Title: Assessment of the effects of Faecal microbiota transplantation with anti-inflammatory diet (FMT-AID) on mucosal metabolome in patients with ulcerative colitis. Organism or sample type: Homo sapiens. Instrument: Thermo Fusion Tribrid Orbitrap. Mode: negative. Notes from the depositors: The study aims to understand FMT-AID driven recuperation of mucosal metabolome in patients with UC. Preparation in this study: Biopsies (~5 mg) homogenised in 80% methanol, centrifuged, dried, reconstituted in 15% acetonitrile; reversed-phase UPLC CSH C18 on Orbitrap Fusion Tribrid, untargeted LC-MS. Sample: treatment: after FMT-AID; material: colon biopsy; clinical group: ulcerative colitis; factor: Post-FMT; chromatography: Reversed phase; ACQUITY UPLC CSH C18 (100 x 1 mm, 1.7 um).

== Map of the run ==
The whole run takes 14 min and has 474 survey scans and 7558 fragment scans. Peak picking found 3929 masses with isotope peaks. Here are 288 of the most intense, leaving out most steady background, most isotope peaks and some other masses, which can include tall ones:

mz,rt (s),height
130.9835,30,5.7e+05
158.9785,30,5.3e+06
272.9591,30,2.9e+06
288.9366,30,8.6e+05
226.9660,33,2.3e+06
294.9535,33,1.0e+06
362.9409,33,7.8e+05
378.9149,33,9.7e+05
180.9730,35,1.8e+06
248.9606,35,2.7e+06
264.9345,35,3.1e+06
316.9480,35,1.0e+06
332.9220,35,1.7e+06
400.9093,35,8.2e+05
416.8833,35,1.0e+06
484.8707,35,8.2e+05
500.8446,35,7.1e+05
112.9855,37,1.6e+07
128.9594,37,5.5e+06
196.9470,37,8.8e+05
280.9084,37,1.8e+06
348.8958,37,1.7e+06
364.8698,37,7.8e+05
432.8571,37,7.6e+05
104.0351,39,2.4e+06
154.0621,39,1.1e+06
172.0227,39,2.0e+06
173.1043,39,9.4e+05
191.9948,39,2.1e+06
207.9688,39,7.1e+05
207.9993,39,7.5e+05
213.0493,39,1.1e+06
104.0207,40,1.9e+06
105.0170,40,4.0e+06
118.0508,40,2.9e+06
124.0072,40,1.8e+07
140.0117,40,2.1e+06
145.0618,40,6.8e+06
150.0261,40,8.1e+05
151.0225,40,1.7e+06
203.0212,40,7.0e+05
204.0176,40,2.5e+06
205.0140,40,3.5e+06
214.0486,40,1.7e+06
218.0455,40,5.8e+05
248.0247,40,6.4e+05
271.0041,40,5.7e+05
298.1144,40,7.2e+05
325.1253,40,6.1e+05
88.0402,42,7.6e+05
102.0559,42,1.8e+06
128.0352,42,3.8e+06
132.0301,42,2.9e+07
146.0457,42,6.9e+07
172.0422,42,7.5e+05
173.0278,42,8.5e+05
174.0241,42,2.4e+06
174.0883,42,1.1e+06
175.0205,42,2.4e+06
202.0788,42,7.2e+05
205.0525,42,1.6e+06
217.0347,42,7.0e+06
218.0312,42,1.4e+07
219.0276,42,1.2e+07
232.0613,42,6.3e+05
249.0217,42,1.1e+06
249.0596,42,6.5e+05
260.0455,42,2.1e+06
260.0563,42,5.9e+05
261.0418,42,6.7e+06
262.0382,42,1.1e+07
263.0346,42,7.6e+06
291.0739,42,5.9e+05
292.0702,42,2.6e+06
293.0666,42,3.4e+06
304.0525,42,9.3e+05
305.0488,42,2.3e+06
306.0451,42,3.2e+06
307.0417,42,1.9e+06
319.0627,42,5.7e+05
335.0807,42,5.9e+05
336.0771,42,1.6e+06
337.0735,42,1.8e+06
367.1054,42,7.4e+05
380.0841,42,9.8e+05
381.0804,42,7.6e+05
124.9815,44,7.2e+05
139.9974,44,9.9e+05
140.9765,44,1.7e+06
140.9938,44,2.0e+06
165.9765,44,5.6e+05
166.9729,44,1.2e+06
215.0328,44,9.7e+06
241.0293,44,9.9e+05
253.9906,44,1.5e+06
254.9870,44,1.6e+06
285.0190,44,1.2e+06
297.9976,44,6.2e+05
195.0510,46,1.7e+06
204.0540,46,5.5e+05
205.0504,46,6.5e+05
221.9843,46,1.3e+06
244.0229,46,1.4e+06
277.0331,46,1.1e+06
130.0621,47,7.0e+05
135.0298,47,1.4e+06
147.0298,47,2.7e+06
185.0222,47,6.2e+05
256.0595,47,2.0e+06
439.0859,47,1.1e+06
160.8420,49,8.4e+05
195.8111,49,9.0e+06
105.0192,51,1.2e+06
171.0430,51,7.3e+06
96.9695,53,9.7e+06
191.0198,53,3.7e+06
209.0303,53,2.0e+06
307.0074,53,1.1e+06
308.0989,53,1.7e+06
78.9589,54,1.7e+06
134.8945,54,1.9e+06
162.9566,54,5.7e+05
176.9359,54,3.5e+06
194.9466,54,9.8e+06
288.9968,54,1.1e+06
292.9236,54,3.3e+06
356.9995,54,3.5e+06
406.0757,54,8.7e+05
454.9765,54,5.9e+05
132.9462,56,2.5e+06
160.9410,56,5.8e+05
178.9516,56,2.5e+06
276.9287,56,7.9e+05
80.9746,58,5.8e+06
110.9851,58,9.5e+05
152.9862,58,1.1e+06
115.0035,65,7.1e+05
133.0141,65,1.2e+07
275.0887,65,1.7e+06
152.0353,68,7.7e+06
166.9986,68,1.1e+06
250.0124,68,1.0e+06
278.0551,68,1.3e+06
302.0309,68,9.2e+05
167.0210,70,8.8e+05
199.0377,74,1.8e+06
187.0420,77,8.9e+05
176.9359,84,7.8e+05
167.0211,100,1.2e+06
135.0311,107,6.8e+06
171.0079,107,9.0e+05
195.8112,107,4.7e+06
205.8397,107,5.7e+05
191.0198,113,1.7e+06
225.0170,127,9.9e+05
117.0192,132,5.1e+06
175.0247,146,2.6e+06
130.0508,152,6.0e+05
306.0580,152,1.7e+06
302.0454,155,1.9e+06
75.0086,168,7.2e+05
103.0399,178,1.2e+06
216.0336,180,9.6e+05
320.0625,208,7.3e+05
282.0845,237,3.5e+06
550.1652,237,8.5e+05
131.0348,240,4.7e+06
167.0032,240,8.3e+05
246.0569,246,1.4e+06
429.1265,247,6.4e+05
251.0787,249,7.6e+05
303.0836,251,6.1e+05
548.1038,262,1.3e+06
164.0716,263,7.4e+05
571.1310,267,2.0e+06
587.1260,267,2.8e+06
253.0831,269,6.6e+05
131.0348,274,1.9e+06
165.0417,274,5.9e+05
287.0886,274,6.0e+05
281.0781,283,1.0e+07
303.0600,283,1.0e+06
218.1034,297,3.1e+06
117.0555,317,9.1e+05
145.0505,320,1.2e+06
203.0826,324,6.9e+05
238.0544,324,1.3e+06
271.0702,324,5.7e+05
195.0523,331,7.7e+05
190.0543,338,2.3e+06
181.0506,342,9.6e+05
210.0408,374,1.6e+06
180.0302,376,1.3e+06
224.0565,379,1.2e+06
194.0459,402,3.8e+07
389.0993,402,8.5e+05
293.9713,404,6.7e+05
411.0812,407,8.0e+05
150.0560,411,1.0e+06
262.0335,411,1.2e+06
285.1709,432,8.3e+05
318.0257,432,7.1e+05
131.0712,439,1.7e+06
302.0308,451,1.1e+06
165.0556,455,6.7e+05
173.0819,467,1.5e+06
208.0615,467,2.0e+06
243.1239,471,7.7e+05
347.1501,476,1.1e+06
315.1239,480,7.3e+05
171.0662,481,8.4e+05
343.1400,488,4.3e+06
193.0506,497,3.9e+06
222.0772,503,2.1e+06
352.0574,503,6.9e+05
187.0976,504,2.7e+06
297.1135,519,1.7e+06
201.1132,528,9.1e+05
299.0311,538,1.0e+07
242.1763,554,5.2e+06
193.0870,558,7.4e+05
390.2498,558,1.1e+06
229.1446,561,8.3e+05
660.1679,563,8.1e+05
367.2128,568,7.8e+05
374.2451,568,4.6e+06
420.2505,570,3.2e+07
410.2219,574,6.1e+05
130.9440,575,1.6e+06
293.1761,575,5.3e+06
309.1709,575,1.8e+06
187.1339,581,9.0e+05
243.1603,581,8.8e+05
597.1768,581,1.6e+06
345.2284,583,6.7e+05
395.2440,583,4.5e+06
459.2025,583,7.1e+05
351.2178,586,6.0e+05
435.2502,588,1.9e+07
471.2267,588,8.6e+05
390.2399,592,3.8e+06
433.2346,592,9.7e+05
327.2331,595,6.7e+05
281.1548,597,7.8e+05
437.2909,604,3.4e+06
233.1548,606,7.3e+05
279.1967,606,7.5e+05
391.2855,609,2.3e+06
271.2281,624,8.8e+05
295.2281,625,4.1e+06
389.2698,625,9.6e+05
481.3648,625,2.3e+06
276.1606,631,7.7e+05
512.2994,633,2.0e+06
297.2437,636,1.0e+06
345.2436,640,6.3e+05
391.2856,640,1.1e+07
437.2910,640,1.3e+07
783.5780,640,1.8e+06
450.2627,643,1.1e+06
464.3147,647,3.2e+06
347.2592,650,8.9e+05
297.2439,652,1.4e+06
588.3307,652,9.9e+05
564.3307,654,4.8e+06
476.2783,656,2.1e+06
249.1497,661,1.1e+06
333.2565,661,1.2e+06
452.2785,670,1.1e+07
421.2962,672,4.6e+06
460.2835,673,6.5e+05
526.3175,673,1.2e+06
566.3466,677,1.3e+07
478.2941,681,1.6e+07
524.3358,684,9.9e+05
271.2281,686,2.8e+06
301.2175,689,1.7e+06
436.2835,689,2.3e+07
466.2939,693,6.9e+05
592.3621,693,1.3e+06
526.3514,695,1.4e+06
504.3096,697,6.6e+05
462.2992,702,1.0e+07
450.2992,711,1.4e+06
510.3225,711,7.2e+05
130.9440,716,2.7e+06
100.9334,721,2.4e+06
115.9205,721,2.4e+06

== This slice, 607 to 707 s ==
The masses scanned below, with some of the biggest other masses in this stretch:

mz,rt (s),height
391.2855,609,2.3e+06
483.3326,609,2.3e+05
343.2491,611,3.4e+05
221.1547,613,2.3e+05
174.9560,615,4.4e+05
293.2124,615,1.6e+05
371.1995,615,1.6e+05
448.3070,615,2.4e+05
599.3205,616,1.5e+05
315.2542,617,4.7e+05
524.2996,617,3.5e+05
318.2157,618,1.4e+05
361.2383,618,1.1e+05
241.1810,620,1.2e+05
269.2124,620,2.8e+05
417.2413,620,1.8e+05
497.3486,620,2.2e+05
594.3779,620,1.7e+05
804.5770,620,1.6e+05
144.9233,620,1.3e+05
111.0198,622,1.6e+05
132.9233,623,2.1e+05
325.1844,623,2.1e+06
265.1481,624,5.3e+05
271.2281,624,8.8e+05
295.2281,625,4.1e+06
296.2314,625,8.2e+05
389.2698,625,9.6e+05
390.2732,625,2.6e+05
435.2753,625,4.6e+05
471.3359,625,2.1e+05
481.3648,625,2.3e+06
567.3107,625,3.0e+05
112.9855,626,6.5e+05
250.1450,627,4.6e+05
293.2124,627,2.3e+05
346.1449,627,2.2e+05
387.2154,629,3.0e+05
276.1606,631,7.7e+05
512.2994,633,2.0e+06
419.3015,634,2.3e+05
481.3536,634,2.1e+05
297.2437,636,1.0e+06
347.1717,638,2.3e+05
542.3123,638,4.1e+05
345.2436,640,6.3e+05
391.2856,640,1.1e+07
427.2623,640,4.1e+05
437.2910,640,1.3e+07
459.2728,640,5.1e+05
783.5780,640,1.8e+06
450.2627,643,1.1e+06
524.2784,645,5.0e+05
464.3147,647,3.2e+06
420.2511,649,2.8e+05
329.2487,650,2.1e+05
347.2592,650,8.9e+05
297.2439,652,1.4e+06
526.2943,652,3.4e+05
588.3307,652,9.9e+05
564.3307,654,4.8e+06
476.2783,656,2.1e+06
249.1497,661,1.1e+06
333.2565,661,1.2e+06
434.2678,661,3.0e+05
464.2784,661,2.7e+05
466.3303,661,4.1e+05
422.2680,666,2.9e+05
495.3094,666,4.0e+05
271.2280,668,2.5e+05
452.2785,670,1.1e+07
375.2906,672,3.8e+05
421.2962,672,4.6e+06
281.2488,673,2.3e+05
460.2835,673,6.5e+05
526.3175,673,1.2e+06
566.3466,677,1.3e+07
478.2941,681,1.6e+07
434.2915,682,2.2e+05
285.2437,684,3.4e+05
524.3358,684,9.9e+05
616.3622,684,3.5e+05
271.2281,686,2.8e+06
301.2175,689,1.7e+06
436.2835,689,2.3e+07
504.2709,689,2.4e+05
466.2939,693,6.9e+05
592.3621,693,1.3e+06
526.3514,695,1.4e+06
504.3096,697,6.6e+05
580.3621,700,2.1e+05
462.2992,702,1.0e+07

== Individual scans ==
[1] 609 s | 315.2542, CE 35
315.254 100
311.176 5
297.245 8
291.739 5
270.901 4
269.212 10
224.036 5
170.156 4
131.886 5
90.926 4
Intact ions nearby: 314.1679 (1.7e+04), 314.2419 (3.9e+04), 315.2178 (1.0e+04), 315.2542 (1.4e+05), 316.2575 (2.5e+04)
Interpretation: Ion formula C18H35O4-; adduct and structure open.

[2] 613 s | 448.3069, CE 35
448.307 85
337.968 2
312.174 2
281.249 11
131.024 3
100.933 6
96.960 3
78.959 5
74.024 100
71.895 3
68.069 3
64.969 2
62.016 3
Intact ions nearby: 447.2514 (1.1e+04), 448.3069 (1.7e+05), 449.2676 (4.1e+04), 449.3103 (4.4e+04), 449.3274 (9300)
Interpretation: Likely Glycoursodeoxycholic acid, CC(CCC(=O)NCC(=O)O)C1CCC2C3C(O)CC4CC(O)CCC4(C)C3CCC12C or a close isomer (C26H43NO5, [M-H]-). Confidence 0.89. Class: Steroids and steroid derivatives. A better scan would help confirm this.
Peaks:
- m/z 448.307 C26H42NO5- (precursor)
- m/z 281.249 C18H33O2-
- m/z 74.024 C2H4NO2-

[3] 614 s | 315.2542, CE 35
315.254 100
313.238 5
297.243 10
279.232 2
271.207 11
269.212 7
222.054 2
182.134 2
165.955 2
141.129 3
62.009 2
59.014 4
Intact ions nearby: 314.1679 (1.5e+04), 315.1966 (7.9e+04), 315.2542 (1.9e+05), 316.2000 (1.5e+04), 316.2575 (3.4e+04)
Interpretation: Ion formula C18H35O4-; adduct and structure open. Confidence 1.00. Class: Fatty Acyls. May be an in-source fragment.
Peaks:
- m/z 315.254 C18H35O4- (precursor)
- m/z 297.243 C18H33O3- (H2O lost)
- m/z 279.232 C18H31O2- (2 H2O lost)
- m/z 269.212 C16H29O3- (C2H6O lost)
- m/z 141.129 C9H17O-
- m/z 59.014 C2H3O2-

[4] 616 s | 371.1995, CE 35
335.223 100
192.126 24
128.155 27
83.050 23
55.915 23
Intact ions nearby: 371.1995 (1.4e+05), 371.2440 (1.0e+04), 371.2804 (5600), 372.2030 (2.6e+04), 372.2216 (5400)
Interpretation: Ion C20H32ClO4-, likely [M+Cl]- of C20H32O4; structure open. Confidence 0.72.
Peaks:
- m/z 335.223 C20H31O4- (HCl lost)
- m/z 83.050 C5H7O-

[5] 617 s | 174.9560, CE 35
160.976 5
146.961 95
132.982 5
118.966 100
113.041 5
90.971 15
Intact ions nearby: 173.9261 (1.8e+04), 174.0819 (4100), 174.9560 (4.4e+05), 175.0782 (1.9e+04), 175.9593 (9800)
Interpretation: Probably not a sample metabolite as such: calcium adduct ion, CaC3H3O6-. Confidence 0.89.

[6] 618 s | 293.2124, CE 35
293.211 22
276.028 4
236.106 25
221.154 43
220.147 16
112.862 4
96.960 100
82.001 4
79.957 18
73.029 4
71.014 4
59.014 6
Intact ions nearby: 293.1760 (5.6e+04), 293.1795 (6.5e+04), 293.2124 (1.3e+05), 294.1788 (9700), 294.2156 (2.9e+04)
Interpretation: Ion formula C18H29O3-; adduct and structure open. A better scan would help confirm this. Some main peaks are unassigned, so the spectrum may be mixed.

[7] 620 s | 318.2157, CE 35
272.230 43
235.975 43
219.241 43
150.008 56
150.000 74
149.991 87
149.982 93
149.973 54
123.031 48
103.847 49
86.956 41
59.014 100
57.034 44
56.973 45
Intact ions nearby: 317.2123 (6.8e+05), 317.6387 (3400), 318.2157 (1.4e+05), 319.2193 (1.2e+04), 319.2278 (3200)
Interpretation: Best ion formula, uncertain: C20H29O3-. The selected precursor is its M+1 isotope peak.

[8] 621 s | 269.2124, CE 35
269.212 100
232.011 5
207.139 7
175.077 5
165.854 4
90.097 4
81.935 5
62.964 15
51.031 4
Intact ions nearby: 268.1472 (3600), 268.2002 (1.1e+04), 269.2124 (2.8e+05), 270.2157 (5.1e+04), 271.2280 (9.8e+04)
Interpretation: Best ion formula, uncertain: C16H29O3-. A better scan would help confirm this.

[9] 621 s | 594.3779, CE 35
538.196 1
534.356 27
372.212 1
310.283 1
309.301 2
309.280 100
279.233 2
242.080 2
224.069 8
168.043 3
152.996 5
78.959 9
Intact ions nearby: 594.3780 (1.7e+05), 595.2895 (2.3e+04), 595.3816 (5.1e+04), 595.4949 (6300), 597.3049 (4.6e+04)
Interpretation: LPC 20:1, C28H56NO7P, [M+HCOO]-; lysophosphatidylcholine by its class-specific fragments. Double-bond position and branching are not determined.
Peaks:
- m/z 534.356 C27H53NO7P- (C2H4O2 lost)
- m/z 309.280 C20H37O2-
- m/z 224.069 C7H15NO5P-
- m/z 152.996 C3H6O5P-
- m/z 78.959 O3P-

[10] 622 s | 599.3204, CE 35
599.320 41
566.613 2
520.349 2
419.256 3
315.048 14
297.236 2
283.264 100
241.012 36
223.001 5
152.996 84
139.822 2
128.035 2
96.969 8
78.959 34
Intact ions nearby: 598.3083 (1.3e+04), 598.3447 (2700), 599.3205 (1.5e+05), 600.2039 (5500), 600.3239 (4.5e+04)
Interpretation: Lipid: LPI 18:0 (C27H53O12P, [M-H]-).
Peaks:
- m/z 599.320 C27H52O12P- (precursor)
- m/z 315.048 C9H16O10P-
- m/z 283.264 C18H35O2-
- m/z 241.012 C6H10O8P-
- m/z 223.001 C6H8O7P-
- m/z 152.996 C3H6O5P-
- m/z 96.969 H2O4P-
- m/z 78.959 O3P-

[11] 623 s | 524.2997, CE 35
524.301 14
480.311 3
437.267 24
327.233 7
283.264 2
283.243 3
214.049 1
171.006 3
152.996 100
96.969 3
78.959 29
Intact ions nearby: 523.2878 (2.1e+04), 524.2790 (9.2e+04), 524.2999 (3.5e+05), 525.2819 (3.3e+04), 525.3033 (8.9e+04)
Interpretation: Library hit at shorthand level: LPS 18:0 | C24H48NO9P | [M-H]-. The spectrum gives chain length, not branching or attachment site. Compound class: lysophosphatidylserine.
Peaks:
- m/z 524.301 C24H47NO9P- (precursor)
- m/z 437.267 C21H42O7P- (C3H5NO2 lost)
- m/z 283.264 C18H35O2-
- m/z 171.006 C3H8O6P-
- m/z 152.996 C3H6O5P-
- m/z 78.959 O3P-

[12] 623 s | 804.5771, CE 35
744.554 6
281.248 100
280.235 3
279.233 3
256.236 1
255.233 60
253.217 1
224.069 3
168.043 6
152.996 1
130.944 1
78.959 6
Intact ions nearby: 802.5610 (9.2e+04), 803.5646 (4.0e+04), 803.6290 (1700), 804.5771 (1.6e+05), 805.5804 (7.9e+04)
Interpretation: PC 16:0_18:1, C42H82NO8P, [M+HCOO]-; phosphatidylcholine by its class-specific fragments. Double-bond positions are not determined.
Peaks:
- m/z 744.554 C41H79NO8P- (C2H4O2 lost)
- m/z 281.248 C18H33O2-
- m/z 255.233 C16H31O2-
- m/z 168.043 C4H11NO4P-
- m/z 78.959 O3P-

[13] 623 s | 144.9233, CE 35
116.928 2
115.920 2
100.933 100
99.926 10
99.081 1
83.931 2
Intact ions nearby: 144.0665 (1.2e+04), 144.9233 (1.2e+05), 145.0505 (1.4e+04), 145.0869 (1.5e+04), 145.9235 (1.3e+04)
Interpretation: Reads as inorganic or metal-containing ion. Confidence 0.80.

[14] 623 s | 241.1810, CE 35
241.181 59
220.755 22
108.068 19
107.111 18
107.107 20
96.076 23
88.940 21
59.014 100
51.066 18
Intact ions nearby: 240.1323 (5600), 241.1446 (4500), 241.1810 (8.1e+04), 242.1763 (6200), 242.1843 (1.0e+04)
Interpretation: Best ion formula, uncertain: C14H25O3-.

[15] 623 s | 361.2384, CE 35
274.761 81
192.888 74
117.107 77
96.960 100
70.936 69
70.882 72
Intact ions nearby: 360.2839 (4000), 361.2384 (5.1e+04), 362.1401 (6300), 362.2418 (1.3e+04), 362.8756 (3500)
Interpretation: Best ion formula, uncertain: C22H33O4-. Some main peaks are unassigned, so the spectrum may be mixed.

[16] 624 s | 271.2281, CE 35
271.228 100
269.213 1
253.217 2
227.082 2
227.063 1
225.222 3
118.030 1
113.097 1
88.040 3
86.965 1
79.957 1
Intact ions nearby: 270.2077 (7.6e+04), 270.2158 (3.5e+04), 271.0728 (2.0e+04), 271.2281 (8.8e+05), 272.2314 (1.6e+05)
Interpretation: Ion formula C16H31O3-; adduct and structure open.

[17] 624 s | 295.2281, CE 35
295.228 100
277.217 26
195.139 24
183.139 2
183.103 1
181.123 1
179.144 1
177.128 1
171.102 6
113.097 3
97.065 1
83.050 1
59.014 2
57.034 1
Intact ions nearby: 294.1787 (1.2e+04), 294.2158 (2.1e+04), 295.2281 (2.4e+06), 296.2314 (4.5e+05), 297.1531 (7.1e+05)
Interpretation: A weak lead: FA 18:2;O, C18H32O3, [M-H]-. Confidence 0.57.
Peaks:
- m/z 295.228 C18H31O3- (precursor)
- m/z 277.217 C18H29O2- (H2O lost)
- m/z 195.139 C12H19O2-
- m/z 183.139 C11H19O2-
- m/z 179.144 C12H19O-
- m/z 171.102 C9H15O3-
- m/z 113.097 C7H13O-
- m/z 59.014 C2H3O2-

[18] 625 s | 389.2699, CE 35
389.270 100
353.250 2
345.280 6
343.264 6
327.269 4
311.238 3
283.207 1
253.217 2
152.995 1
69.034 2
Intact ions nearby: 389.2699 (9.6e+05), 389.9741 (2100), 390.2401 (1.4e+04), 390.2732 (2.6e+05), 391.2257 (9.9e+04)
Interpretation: Ion formula C24H37O4-; adduct and structure open. Confidence 1.00. Class: Steroids and steroid derivatives.
Peaks:
- m/z 389.270 C24H37O4- (precursor)
- m/z 345.280 C23H37O2- (CO2 lost)
- m/z 343.264 C23H35O2- (CH2O2 lost)
- m/z 327.269 C23H35O- (CH2O3 lost)
- m/z 311.238 C22H31O- (C2H6O3 lost)
- m/z 283.207 C20H27O-
- m/z 253.217 C16H29O2-
- m/z 69.034 C4H5O-

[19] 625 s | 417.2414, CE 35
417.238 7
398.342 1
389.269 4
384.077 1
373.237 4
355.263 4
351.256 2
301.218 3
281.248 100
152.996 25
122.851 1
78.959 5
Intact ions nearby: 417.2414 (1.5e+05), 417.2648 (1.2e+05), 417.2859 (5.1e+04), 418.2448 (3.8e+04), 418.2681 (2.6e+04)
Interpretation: Tentatively CPA(18:1(9Z)/0:0), CCCCCCCCC=CCCCCCCCC(=O)OCC1COP(=O)(O)O1 or a related isomer (C21H39O6P, [M-H]-). Confidence 0.65. Class: Glycerophospholipids. The spectrum may be mixed.
Peaks:
- m/z 417.238 C21H38O6P- (precursor)
- m/z 281.248 C18H33O2-
- m/z 152.996 C3H6O5P-
- m/z 78.959 O3P-

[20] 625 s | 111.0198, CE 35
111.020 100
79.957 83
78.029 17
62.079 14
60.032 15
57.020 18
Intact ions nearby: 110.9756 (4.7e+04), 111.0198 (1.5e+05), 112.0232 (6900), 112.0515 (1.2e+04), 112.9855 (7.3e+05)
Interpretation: Reads as inorganic or metal-containing ion. A better scan would help confirm this. Confidence 0.78.

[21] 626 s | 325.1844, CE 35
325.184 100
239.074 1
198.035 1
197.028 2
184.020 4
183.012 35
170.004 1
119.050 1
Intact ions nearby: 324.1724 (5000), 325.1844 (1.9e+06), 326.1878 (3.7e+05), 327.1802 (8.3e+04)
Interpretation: Tentatively 4-dodecan-6-ylbenzenesulfonic acid, CCCCCCC(CCCCC)c1ccc(S(=O)(=O)O)cc1 or a related isomer (C18H30O3S, [M-H]-). Confidence 0.52. Class: Benzene and substituted derivatives.
Peaks:
- m/z 325.184 C18H29O3S- (precursor)
- m/z 197.028 C9H9O3S-
- m/z 184.020 C8H8O3S-•
- m/z 183.012 C8H7O3S-

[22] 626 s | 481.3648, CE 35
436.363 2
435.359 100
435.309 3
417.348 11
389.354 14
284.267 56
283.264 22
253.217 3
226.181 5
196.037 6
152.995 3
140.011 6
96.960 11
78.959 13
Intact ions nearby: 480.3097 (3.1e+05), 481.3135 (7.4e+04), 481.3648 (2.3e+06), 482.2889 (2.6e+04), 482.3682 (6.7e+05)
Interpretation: Best ion formula, uncertain: C27H49N2O5-. Confidence 0.51.
Peaks:
- m/z 435.359 C26H47N2O3- (CH2O2 lost)
- m/z 417.348 C26H45N2O2- (CH2O2 + H2O lost)
- m/z 389.354 C25H45N2O- (C2H4O4 lost)
- m/z 283.264 C18H35O2-
- m/z 226.181 C13H24NO2-

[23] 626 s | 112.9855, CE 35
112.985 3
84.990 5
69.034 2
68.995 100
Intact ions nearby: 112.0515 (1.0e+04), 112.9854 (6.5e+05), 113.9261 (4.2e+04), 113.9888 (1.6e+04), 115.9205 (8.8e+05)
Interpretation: Likely Trifluoroacetic acid, O=C(O)C(F)(F)F (C2HF3O2, [M-H]-). Confidence 0.81. Class: Carboxylic acids and derivatives.
Candidates for C2HF3O2 [M-H]-, with the chance of each:
- Trifluoroacetic acid, O=C(O)C(F)(F)F 0.81
- not listed 0.19
Peaks:
- m/z 112.985 C2F3O2- (precursor)
- m/z 84.990 CF3O- (CO lost)
- m/z 68.995 CF3- (CO2 lost)

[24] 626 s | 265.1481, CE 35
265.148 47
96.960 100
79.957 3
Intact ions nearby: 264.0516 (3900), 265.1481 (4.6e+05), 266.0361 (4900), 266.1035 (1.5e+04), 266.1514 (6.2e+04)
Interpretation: [M-H]- of C12H26O4S: Dodecyl sulfate, CCCCCCCCCCCCOS(=O)(=O)O, or an isomer much like it. Confidence 0.91. Class: Organic sulfuric acids and derivatives.
Peaks:
- m/z 265.148 C12H25O4S- (precursor)
- m/z 96.960 HO4S-

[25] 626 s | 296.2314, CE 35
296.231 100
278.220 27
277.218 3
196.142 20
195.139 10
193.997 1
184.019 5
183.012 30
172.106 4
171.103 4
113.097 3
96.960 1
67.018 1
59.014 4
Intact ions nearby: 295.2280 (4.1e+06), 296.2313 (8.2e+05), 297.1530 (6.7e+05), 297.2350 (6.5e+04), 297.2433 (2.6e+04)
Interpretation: Ion formula C18H31O3-; adduct and structure open. The selected precursor is its M+1 isotope peak.

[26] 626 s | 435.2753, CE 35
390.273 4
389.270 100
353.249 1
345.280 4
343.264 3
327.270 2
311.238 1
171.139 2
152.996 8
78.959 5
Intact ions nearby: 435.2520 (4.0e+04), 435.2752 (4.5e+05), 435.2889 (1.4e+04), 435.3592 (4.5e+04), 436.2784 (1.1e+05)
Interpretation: Ion formula C25H39O6-; adduct and structure open. Confidence 0.98. Class: Steroids and steroid derivatives.
Peaks:
- m/z 389.270 C24H37O4- (CH2O2 lost)
- m/z 345.280 C23H37O2- (C2H2O4 lost)

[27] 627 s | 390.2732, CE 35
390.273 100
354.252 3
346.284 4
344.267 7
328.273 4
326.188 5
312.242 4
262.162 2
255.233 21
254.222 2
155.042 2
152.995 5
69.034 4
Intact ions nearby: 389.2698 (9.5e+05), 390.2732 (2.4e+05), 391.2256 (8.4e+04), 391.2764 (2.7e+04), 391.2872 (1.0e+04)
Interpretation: Ion formula C24H37O4-; adduct and structure open. The selected precursor is its M+1 isotope peak.

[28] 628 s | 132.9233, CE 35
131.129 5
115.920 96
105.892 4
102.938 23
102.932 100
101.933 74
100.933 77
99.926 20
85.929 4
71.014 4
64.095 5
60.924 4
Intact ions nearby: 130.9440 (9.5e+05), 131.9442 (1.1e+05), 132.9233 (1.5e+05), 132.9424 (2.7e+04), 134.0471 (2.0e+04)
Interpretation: Reads as inorganic or metal-containing ion. Confidence 0.80.

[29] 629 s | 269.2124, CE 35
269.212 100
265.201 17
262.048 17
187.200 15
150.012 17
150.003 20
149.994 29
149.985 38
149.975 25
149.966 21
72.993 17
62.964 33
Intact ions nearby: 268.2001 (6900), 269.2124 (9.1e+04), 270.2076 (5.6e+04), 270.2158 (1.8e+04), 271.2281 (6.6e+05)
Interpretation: Best ion formula, uncertain: C16H29O3-. A better scan would help confirm this. Some main peaks are unassigned, so the spectrum may be mixed.

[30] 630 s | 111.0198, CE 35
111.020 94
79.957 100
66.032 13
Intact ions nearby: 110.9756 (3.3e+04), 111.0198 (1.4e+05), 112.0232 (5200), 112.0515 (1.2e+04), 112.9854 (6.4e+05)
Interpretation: Reads as inorganic or metal-containing ion. A better scan would help confirm this. Confidence 0.78.

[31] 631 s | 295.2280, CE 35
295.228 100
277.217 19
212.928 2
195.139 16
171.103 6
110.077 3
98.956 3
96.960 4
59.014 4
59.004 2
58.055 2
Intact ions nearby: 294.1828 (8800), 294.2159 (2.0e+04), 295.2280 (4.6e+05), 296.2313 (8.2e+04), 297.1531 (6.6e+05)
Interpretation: A weak lead: FA 18:2;O, C18H32O3, [M-H]-. Confidence 0.55.
Peaks:
- m/z 295.228 C18H31O3- (precursor)
- m/z 277.217 C18H29O2- (H2O lost)
- m/z 195.139 C12H19O2-
- m/z 171.103 C9H15O3-
- m/z 59.014 C2H3O2-

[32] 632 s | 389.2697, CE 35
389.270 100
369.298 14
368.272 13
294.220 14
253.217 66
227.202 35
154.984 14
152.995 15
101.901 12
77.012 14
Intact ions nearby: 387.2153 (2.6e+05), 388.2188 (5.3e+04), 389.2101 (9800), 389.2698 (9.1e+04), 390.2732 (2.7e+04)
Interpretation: Best ion formula, uncertain: C24H37O4-. Confidence 0.79.
Peaks:
- m/z 389.270 C24H37O4- (precursor)
- m/z 294.220 C18H30O3-•
- m/z 253.217 C16H29O2-
- m/z 227.202 C14H27O2-

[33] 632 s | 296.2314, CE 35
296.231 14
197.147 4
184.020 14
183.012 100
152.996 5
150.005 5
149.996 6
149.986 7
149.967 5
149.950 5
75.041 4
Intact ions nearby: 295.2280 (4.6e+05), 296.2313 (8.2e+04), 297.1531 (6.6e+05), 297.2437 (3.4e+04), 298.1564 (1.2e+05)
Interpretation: Best ion formula, uncertain: C18H31O3-. The selected precursor is its M+1 isotope peak.

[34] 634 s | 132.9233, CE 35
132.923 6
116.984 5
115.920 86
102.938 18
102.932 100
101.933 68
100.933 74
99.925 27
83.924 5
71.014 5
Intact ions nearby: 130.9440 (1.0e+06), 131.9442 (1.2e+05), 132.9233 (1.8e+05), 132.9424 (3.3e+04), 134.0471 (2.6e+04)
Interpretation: Reads as inorganic or metal-containing ion. Confidence 0.80.

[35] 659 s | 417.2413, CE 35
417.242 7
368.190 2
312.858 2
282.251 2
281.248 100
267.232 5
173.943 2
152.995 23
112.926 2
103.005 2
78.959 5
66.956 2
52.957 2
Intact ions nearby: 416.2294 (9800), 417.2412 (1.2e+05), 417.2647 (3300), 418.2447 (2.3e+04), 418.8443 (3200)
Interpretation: Tentatively CPA(18:1(9Z)/0:0), CCCCCCCCC=CCCCCCCCC(=O)OCC1COP(=O)(O)O1 or a related isomer (C21H39O6P, [M-H]-). Confidence 0.66. Class: Glycerophospholipids.
Peaks:
- m/z 417.242 C21H38O6P- (precursor)
- m/z 281.248 C18H33O2-
- m/z 267.232 C17H31O2-
- m/z 152.995 C3H6O5P-
- m/z 78.959 O3P-

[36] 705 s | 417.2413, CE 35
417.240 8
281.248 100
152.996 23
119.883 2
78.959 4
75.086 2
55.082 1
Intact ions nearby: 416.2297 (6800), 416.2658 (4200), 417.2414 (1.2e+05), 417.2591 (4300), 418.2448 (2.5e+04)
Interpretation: Tentatively CPA(18:1(9Z)/0:0), CCCCCCCCC=CCCCCCCCC(=O)OCC1COP(=O)(O)O1 or a related isomer (C21H39O6P, [M-H]-). Confidence 0.66. Class: Glycerophospholipids.
Peaks:
- m/z 417.240 C21H38O6P- (precursor)
- m/z 281.248 C18H33O2-
- m/z 152.996 C3H6O5P-

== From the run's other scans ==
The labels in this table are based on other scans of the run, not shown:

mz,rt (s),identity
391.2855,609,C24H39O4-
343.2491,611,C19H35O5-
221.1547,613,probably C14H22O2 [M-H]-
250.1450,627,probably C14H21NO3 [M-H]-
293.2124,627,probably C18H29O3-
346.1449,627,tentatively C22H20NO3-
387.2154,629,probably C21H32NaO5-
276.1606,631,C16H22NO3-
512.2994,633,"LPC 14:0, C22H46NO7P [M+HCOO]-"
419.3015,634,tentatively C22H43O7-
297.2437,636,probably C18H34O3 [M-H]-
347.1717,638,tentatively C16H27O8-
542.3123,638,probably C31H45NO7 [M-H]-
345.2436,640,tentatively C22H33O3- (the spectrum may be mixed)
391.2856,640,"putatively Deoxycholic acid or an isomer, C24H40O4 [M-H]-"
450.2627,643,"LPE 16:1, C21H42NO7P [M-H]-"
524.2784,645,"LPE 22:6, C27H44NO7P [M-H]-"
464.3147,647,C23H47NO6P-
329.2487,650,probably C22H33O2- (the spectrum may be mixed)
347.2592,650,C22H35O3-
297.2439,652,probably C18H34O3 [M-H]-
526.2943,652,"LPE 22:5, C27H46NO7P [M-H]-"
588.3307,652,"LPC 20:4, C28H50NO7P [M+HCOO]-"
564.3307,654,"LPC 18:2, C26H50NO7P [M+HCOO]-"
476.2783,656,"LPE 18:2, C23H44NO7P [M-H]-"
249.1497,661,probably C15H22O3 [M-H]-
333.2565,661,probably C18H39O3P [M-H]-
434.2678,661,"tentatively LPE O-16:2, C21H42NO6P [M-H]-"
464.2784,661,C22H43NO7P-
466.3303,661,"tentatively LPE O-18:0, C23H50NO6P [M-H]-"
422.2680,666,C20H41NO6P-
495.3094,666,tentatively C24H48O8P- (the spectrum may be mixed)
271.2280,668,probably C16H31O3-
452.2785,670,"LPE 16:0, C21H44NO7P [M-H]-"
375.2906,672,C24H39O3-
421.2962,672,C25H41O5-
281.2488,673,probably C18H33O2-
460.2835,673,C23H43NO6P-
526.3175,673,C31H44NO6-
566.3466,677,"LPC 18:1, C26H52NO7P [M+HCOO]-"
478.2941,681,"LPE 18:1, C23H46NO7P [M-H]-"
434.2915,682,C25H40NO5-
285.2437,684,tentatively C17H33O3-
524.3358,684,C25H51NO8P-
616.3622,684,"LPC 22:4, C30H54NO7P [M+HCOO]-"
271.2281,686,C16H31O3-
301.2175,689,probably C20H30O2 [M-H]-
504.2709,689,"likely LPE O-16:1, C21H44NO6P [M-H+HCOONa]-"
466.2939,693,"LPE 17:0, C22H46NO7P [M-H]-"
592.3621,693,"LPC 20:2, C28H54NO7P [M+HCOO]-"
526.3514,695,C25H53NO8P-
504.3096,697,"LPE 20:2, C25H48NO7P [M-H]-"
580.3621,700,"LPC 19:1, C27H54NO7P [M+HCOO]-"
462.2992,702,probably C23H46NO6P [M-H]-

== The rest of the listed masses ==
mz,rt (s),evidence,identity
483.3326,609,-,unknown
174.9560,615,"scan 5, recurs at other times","probably a calcium adduct ion (perhaps background, or a peak's tail)"
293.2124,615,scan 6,probably C18H29O3- (the spectrum may be mixed)
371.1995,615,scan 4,probably C20H32O4 [M+Cl]-
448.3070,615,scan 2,"likely Glycoursodeoxycholic acid or an isomer, C26H43NO5 [M-H]-"
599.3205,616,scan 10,"LPI 18:0, C27H53O12P [M-H]-"
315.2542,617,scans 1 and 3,probably C18H35O4-
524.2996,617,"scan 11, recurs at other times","putatively LPS 18:0, C24H48NO9P [M-H]- (perhaps background, or a peak's tail)"
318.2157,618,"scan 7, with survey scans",probably an isotope peak of 317.2123
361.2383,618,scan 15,tentatively C22H33O4- (the spectrum may be mixed)
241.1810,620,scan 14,tentatively C14H25O3-
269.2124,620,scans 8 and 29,tentatively C16H29O3-
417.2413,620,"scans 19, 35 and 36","tentatively CPA(18:1(9Z)/0:0) or an isomer, C21H39O6P [M-H]- (the spectrum may be mixed)"
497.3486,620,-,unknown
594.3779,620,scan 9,"LPC 20:1, C28H56NO7P [M+HCOO]-"
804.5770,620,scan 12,"PC 16:0_18:1, C42H82NO8P [M+HCOO]-"
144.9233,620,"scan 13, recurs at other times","probably an inorganic or metal-containing ion (perhaps background, or a peak's tail)"
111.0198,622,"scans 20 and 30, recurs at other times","probably an inorganic or metal-containing ion (perhaps background, or a peak's tail)"
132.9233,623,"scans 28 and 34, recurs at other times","probably an inorganic or metal-containing ion (perhaps background, or a peak's tail)"
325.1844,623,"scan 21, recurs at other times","tentatively 4-dodecan-6-ylbenzenesulfonic acid or an isomer, C18H30O3S [M-H]-, usually a lab contaminant (perhaps background, or a peak's tail)"
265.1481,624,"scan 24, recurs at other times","Dodecyl sulfate or an isomer, C12H26O4S [M-H]-, usually a lab contaminant (perhaps background, or a peak's tail)"
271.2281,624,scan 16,probably C16H31O3-
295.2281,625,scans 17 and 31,"tentatively FA 18:2;O, C18H32O3 [M-H]-"
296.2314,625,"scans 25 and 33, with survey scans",probably an isotope peak of 295.2281
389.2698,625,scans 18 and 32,C24H37O4-
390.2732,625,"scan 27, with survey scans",probably an isotope peak of 389.2698
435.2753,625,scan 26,C25H39O6-
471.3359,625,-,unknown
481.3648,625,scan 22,tentatively C27H49N2O5-
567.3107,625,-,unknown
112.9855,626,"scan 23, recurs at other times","likely Trifluoroacetic acid, C2HF3O2 [M-H]-, usually a lab contaminant (perhaps background, or a peak's tail)"
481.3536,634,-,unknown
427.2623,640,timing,probably [M+Cl]- of the molecule that gives 391.2856 (putatively Deoxycholic acid or an isomer)
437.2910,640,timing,probably [M+HCOO]- of the molecule that gives 391.2856 (putatively Deoxycholic acid or an isomer)
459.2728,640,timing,probably [M-H+HCOONa]- of the molecule that gives 391.2856 (putatively Deoxycholic acid or an isomer)
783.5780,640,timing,probably [2M-H]- of the molecule that gives 391.2856 (putatively Deoxycholic acid or an isomer)
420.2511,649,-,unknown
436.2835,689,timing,probably [M-H]- of the molecule that gives 504.2709 (likely LPE O-16:1)

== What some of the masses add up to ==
- At 640 s, 5 masses probably come from one molecule, putatively Deoxycholic acid or an isomer (C24H40O4): 391.2856 [M-H]-, 437.2910 [M+HCOO]-, 427.2623 [M+Cl]-, 459.2728 [M-H+HCOONa]- and 783.5780 [2M-H]-.
- At 689 s, 2 masses probably come from one molecule, likely LPE O-16:1 (C21H44NO6P): 504.2709 [M-H+HCOONa]- and 436.2835 [M-H]-.